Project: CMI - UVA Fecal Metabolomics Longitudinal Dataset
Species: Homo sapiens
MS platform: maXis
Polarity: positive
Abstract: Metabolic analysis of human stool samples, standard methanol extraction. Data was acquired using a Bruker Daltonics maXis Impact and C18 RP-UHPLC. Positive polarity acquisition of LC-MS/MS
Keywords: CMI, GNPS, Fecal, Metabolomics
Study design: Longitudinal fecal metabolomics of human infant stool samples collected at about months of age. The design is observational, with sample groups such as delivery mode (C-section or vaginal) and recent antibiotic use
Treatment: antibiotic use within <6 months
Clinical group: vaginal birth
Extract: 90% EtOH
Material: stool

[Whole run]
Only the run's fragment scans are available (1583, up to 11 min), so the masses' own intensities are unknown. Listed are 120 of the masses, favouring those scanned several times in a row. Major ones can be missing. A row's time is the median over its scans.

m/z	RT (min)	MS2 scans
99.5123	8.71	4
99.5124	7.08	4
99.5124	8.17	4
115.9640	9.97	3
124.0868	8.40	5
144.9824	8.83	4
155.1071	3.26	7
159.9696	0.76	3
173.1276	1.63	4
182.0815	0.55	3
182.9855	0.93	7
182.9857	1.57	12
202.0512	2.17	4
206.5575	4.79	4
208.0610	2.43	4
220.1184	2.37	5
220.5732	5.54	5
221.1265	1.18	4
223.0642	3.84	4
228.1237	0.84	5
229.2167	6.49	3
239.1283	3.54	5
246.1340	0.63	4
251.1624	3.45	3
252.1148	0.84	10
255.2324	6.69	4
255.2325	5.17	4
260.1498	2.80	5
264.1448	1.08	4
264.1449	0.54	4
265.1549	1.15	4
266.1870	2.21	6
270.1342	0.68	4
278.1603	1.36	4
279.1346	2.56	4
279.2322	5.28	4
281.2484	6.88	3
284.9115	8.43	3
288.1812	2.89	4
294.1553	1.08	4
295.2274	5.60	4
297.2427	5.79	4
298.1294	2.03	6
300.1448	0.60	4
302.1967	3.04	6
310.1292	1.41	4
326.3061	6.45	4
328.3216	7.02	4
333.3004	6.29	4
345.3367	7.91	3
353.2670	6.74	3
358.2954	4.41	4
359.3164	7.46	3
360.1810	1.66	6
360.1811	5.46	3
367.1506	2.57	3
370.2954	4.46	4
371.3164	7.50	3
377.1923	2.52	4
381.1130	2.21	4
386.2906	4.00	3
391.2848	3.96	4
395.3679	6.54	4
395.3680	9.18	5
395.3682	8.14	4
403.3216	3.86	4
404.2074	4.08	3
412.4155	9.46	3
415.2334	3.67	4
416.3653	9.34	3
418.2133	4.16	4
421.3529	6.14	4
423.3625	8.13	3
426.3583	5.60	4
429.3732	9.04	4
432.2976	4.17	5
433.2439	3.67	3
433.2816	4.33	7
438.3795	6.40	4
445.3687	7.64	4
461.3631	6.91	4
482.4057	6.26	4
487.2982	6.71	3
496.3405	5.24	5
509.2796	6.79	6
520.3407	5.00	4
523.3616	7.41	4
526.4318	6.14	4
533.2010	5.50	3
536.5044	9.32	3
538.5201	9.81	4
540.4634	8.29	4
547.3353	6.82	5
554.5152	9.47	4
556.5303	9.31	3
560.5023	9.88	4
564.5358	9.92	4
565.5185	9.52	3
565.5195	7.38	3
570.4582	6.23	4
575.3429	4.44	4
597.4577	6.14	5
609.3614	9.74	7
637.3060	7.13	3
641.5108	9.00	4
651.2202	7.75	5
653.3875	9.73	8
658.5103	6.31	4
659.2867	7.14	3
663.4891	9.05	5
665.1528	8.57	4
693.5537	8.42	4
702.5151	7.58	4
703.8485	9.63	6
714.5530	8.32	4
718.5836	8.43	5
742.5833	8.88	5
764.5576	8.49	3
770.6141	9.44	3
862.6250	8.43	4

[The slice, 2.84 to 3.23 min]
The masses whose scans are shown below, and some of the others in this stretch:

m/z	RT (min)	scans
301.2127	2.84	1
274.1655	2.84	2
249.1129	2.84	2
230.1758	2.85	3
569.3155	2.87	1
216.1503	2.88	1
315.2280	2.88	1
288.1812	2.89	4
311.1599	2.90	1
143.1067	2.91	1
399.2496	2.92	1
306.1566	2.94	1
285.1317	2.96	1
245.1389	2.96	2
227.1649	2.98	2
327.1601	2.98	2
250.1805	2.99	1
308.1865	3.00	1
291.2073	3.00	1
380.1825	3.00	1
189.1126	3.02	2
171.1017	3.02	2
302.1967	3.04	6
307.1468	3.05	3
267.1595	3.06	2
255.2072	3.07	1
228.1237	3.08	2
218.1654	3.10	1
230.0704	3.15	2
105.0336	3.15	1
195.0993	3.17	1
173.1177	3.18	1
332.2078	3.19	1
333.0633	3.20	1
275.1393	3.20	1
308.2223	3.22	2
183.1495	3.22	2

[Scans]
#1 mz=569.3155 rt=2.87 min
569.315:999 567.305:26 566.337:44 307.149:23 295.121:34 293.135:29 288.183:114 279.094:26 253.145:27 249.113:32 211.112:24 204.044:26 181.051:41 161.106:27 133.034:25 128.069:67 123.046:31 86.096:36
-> Low-mass fragments fit 86.096 C5H12N+. Possible markers: 86.096 (leucine or isoleucine immonium). No formula scored well. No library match.

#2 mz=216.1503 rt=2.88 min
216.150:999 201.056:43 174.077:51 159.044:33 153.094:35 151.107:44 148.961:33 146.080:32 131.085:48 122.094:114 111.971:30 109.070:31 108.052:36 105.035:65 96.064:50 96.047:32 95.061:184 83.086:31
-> Best ion formula, uncertain: C13H18N3+. This scan alone may not settle the call.

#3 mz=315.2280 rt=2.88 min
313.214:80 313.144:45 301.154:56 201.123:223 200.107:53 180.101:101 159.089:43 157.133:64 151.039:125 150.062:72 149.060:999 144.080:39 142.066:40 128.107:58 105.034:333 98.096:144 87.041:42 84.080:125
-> Best ion formula, uncertain: C16H31N2O4+. This scan alone may not settle the call. Confidence 0.75.
Annotated peaks: 84.080: C5H10N+; 98.096: C6H12N+; 105.034: C7H5O+; 128.107: C7H14NO+; 149.060: C9H9O2+; 151.039: C8H7O3+; 157.133: C8H17N2O+; 201.123: C9H17N2O3+

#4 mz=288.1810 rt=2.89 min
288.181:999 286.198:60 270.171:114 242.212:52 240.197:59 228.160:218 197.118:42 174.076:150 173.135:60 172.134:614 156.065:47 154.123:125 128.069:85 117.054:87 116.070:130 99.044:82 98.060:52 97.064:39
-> Ion formula C14H26NO5+; adduct and structure open. Confidence 0.99.
Annotated peaks: 97.064: C6H9O+; 98.060: C5H8NO+; 99.044: C5H7O2+; 116.070: C5H10NO2+; 117.054: C5H9O3+; 154.123: C9H16NO+; 156.065: C7H10NO3+; 174.076: C7H12NO4+; 197.118: C11H17O3+; 228.160: C12H22NO3+; 270.171: C14H24NO4+; 288.181: precursor

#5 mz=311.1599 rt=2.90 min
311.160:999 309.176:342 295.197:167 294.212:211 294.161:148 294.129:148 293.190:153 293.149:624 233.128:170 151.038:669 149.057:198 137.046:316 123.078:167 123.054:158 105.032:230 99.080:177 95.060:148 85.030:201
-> Best ion formula, uncertain: C15H23N2O5+. This scan alone may not settle the call.

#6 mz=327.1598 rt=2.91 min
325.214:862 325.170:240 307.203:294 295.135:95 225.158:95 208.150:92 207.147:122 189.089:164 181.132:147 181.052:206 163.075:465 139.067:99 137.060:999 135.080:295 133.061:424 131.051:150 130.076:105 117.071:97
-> Ion formula C20H23O4+; adduct and structure open.

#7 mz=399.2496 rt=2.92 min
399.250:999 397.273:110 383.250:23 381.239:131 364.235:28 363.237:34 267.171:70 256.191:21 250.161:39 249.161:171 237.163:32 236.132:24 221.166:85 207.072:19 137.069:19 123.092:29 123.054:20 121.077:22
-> Precursor loses H2O to 381.239. Low-mass fragments fit 123.092 C7H11N2+. No formula scored well. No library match.

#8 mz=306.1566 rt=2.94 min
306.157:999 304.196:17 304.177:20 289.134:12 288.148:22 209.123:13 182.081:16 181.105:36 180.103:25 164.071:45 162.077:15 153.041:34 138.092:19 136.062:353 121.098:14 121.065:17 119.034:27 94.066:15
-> Best ion formula, uncertain: C14H20N5O3+. Confidence 0.60.
Annotated peaks: 121.065: C8H9O+; 136.062: C5H6N5+; 153.041: C5H5N4O2+; 162.077: C7H8N5+; 164.071: C9H10NO2+; 180.103: C10H14NO2+; 182.081: C9H12NO3+; 306.157: precursor

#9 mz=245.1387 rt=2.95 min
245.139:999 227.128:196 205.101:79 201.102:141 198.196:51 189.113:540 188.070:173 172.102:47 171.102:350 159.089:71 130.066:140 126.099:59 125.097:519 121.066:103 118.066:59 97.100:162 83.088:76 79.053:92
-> Ion formula C12H21O5+; adduct and structure open.

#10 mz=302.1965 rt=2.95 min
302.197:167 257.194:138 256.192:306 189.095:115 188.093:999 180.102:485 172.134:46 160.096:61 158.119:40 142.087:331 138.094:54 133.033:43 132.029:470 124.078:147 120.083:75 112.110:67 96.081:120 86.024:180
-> Likely formula C15H27NO5 ([M+H]+, ion C15H28NO5+). Confidence 0.92. Class: Carboxylic acids and derivatives. This scan alone may not settle the call.
Annotated peaks: 86.024: C3H4NO2+; 96.081: C6H10N+; 132.029: C4H6NO4+; 142.087: C7H12NO2+; 160.096: C7H14NO3+; 172.134: C9H18NO2+; 188.093: C8H14NO4+; 256.192: C14H26NO3+; 302.197: precursor

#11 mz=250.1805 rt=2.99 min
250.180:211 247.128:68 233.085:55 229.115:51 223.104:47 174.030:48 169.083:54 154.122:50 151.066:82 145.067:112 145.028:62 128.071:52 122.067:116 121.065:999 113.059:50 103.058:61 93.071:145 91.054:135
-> Ion formula C15H24NO2+; adduct and structure open. Confidence 1.00.
Annotated peaks: 91.054: C7H7+; 113.059: C6H9O2+; 121.065: C8H9O+; 128.071: C6H10NO2+; 250.180: precursor

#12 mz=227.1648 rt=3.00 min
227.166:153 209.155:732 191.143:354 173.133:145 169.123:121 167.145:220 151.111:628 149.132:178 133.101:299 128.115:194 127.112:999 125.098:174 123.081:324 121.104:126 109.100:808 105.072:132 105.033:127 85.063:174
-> Likely formula C13H22O3 ([M+H]+, ion C13H23O3+). Confidence 0.92.
Annotated peaks: 105.033: C7H5O+; 109.100: C8H13+; 123.081: C8H11O+; 127.112: C8H15O+; 133.101: C10H13+; 149.132: C11H17+; 151.111: C10H15O+; 169.123: C10H17O2+; 173.133: C13H17+; 191.143: C13H19O+; 227.166: precursor

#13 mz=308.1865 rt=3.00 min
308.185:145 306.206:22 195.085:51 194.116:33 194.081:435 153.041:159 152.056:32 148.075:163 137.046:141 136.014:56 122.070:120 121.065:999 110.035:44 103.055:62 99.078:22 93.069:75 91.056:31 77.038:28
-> Best ion formula, uncertain: C17H26NO4+. This scan alone may not settle the call. Confidence 0.81.
Annotated peaks: 103.055: C8H7+; 121.065: C8H9O+; 194.081: C10H12NO3+; 308.185: precursor

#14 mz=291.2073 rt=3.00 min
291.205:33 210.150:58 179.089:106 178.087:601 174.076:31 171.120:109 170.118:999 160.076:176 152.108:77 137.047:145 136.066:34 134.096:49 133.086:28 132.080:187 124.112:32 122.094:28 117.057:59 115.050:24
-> Best ion formula, uncertain: C17H27N2O2+. Confidence 0.81.
Annotated peaks: 132.080: C9H10N+; 134.096: C9H12N+; 137.047: C7H7NO2+•; 152.108: C9H14NO+; 160.076: C10H10NO+; 170.118: C9H16NO2+; 178.087: C10H12NO2+; 210.150: C12H20NO2+; 291.205: precursor

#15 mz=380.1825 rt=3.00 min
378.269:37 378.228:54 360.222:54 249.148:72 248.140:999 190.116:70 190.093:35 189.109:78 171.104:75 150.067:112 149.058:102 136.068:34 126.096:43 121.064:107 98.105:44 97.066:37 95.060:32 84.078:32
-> Best ion formula, uncertain: C18H26N3O6+. Confidence 0.61.
Annotated peaks: 121.064: C8H9O+; 149.058: C7H7N3O+•; 150.067: C7H8N3O+; 248.140: C13H18N3O2+

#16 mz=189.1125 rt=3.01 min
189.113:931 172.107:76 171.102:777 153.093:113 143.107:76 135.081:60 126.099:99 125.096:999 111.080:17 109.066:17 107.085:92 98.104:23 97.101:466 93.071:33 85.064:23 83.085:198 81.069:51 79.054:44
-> Level 2: Azelaic acid | C9H16O4 | [M+H]+ | O=C(O)CCCCCCCC(=O)O In shorthand, FA 9:1;O2. Belongs to Lipids and lipid-like molecules / Fatty Acyls.
Annotated peaks: 83.085: C6H11+; 97.101: C7H13+; 107.085: C8H11+; 125.096: C8H13O+; 135.081: C9H11O+; 143.107: C8H15O2+; 171.102: C9H15O3+; 189.113: precursor

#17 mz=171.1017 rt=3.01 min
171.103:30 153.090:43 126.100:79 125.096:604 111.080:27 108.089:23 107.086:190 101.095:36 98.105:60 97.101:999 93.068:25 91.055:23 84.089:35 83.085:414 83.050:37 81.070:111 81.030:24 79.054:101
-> Appears at about the same time as scan 16, and together they fit one molecule, C9H16O4, as [M+H]+ there and [M+H-H2O]+ here. So this ion is probably C9H15O3+.
Annotated peaks: 79.054: C6H7+; 81.070: C6H9+; 83.085: C6H11+; 97.101: C7H13+; 107.086: C8H11+; 125.096: C8H13O+; 171.103: precursor

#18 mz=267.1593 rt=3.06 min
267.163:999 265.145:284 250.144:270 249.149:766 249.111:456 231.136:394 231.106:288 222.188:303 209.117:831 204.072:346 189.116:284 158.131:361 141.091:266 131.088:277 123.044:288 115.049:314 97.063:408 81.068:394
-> Precursor loses H2O to 249.149. Low-mass fragments fit 141.091 C8H13O2+, 123.044 C7H7O2+. No formula scored well. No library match.

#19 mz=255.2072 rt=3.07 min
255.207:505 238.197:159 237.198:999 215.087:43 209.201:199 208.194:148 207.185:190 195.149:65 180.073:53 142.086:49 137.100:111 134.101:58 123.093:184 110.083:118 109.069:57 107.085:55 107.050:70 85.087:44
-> Best ion formula, uncertain: C14H27N2O2+. This scan alone may not settle the call.

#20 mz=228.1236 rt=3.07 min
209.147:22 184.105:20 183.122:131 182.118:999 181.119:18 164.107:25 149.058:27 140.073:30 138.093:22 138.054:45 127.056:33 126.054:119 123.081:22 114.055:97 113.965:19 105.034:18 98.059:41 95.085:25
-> Likely formula C11H17NO4 ([M+H]+, ion C11H18NO4+). Confidence 0.92. Class: Carboxylic acids and derivatives. This scan alone may not settle the call.
Annotated peaks: 114.055: C5H8NO2+; 182.118: C10H16NO2+

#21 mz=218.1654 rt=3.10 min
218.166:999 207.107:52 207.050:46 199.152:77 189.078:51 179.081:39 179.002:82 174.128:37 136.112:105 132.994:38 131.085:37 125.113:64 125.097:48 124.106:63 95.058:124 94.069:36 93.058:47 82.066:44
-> Low-mass fragments fit 174.128 C12H16N+, 136.112 C9H14N+, 82.066 C5H8N+. No formula scored well. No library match.

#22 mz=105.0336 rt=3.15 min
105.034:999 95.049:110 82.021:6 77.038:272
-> Ion formula C7H5O+; adduct and structure open. May be an in-source fragment. Confidence 0.98.
Annotated peaks: 77.038: C6H5+; 105.034: precursor

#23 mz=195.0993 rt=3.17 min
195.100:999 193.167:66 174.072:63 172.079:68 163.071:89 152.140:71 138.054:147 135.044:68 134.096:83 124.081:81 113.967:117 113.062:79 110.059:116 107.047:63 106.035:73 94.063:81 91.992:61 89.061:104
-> Ion formula C9H16NaO3+; adduct and structure open. This ion alone may not settle the call.

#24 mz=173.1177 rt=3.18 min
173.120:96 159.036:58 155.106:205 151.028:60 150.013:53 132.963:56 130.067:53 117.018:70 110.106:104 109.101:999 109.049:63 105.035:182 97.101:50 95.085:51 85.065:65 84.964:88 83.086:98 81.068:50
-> Likely formula C9H16O3 ([M+H]+, ion C9H17O3+). Confidence 0.95.
Chance of each structure for C9H16O3 [M+H]+: Hexacyclonate, O=C(O)CC1(CO)CCCCC1, p=0.11; 3-hydroxy-2,2,3-trimethylcyclopentane-1-carboxylic acid, CC1(O)CCC(C(=O)O)C1(C)C, p=0.04; none of these, p=0.85
Annotated peaks: 83.086: C6H11+; 85.065: C5H9O+; 95.085: C7H11+; 97.101: C7H13+; 109.101: C8H13+; 155.106: C9H15O2+

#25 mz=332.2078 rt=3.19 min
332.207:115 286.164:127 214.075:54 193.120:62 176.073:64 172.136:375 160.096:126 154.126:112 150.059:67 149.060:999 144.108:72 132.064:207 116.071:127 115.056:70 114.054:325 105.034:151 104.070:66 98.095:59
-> Best ion formula, uncertain: C16H30NO6+. This scan alone may not settle the call. Confidence 0.73.
Annotated peaks: 104.070: C4H10NO2+; 105.034: C7H5O+; 114.054: C5H8NO2+; 116.071: C5H10NO2+; 149.060: C9H9O2+; 286.164: C14H24NO5+; 332.207: precursor

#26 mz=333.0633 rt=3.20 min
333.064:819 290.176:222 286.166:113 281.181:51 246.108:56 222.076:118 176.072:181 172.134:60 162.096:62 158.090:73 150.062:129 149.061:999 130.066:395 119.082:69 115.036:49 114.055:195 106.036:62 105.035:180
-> [M+Na]+ of C12H14N4O4S; best candidate, uncertain: Sulfadimethoxine, COc1cc(NS(=O)(=O)c2ccc(N)cc2)nc(OC)n1. Confidence 0.54. Class: Benzene and substituted derivatives. This ion alone may not settle the call.
Annotated peaks: 114.055: C5H8NO2+; 115.036: C3H8NaO3+; 130.066: C9H8N+; 149.061: C9H9O2+; 176.072: C10H10NO2+; 222.076: C11H12NO4+; 333.064: precursor

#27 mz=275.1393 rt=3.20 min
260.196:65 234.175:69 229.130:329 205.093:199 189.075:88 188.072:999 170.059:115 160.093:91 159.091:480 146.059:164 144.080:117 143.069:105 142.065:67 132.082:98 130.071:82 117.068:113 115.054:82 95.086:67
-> Low-mass fragments fit 159.091 C10H11N2+, 142.065 C10H8N+, 115.054 C9H7+, 95.086 C7H11+. Possible markers: 159.091 (tryptophan immonium). No formula scored well. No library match.

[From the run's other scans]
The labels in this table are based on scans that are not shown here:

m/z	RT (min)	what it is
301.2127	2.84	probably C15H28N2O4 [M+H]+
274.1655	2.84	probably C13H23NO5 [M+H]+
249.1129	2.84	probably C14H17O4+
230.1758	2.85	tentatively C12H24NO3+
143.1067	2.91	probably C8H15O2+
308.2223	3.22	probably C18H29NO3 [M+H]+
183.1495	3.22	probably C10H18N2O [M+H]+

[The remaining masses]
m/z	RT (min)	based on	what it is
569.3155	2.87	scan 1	not assigned
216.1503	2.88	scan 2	tentatively C13H18N3+
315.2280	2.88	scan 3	tentatively C16H31N2O4+
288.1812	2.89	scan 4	C14H26NO5+
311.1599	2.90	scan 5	tentatively C15H23N2O5+
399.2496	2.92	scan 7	not assigned
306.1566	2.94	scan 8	tentatively C14H20N5O3+
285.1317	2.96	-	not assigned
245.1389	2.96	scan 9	probably C12H21O5+
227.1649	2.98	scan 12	probably C13H22O3 [M+H]+
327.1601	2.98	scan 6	probably C20H23O4+
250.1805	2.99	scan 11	C15H24NO2+
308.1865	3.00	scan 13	tentatively C17H26NO4+
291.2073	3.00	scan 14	tentatively C17H27N2O2+
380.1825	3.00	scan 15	tentatively C18H26N3O6+
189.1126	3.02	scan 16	putatively Azelaic acid, C9H16O4 [M+H]+
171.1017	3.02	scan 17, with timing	probably [M+H-H2O]+ of the molecule that gives 189.1126 (putatively Azelaic acid)
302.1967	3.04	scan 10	probably C15H27NO5 [M+H]+
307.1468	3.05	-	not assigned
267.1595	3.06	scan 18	not assigned
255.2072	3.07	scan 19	tentatively C14H27N2O2+
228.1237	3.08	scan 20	probably C11H17NO4 [M+H]+
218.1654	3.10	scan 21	not assigned
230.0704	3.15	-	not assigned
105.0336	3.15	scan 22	C7H5O+
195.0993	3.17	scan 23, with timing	probably [M+Na]+ of the molecule that gives 173.1177 (C9H16O3)
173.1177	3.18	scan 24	probably C9H16O3 [M+H]+
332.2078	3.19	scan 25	tentatively C16H30NO6+
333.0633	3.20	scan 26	tentatively Sulfadimethoxine, C12H14N4O4S [M+Na]+, often an added standard
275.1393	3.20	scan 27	not assigned

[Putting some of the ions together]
- At 3.02 min, 2 masses probably come from one molecule, putatively Azelaic acid (C9H16O4): 189.1126 [M+H]+ and 171.1017 [M+H-H2O]+.
- At 3.18 min, 2 masses probably come from one molecule, C9H16O3: 173.1177 [M+H]+ and 195.0993 [M+Na]+.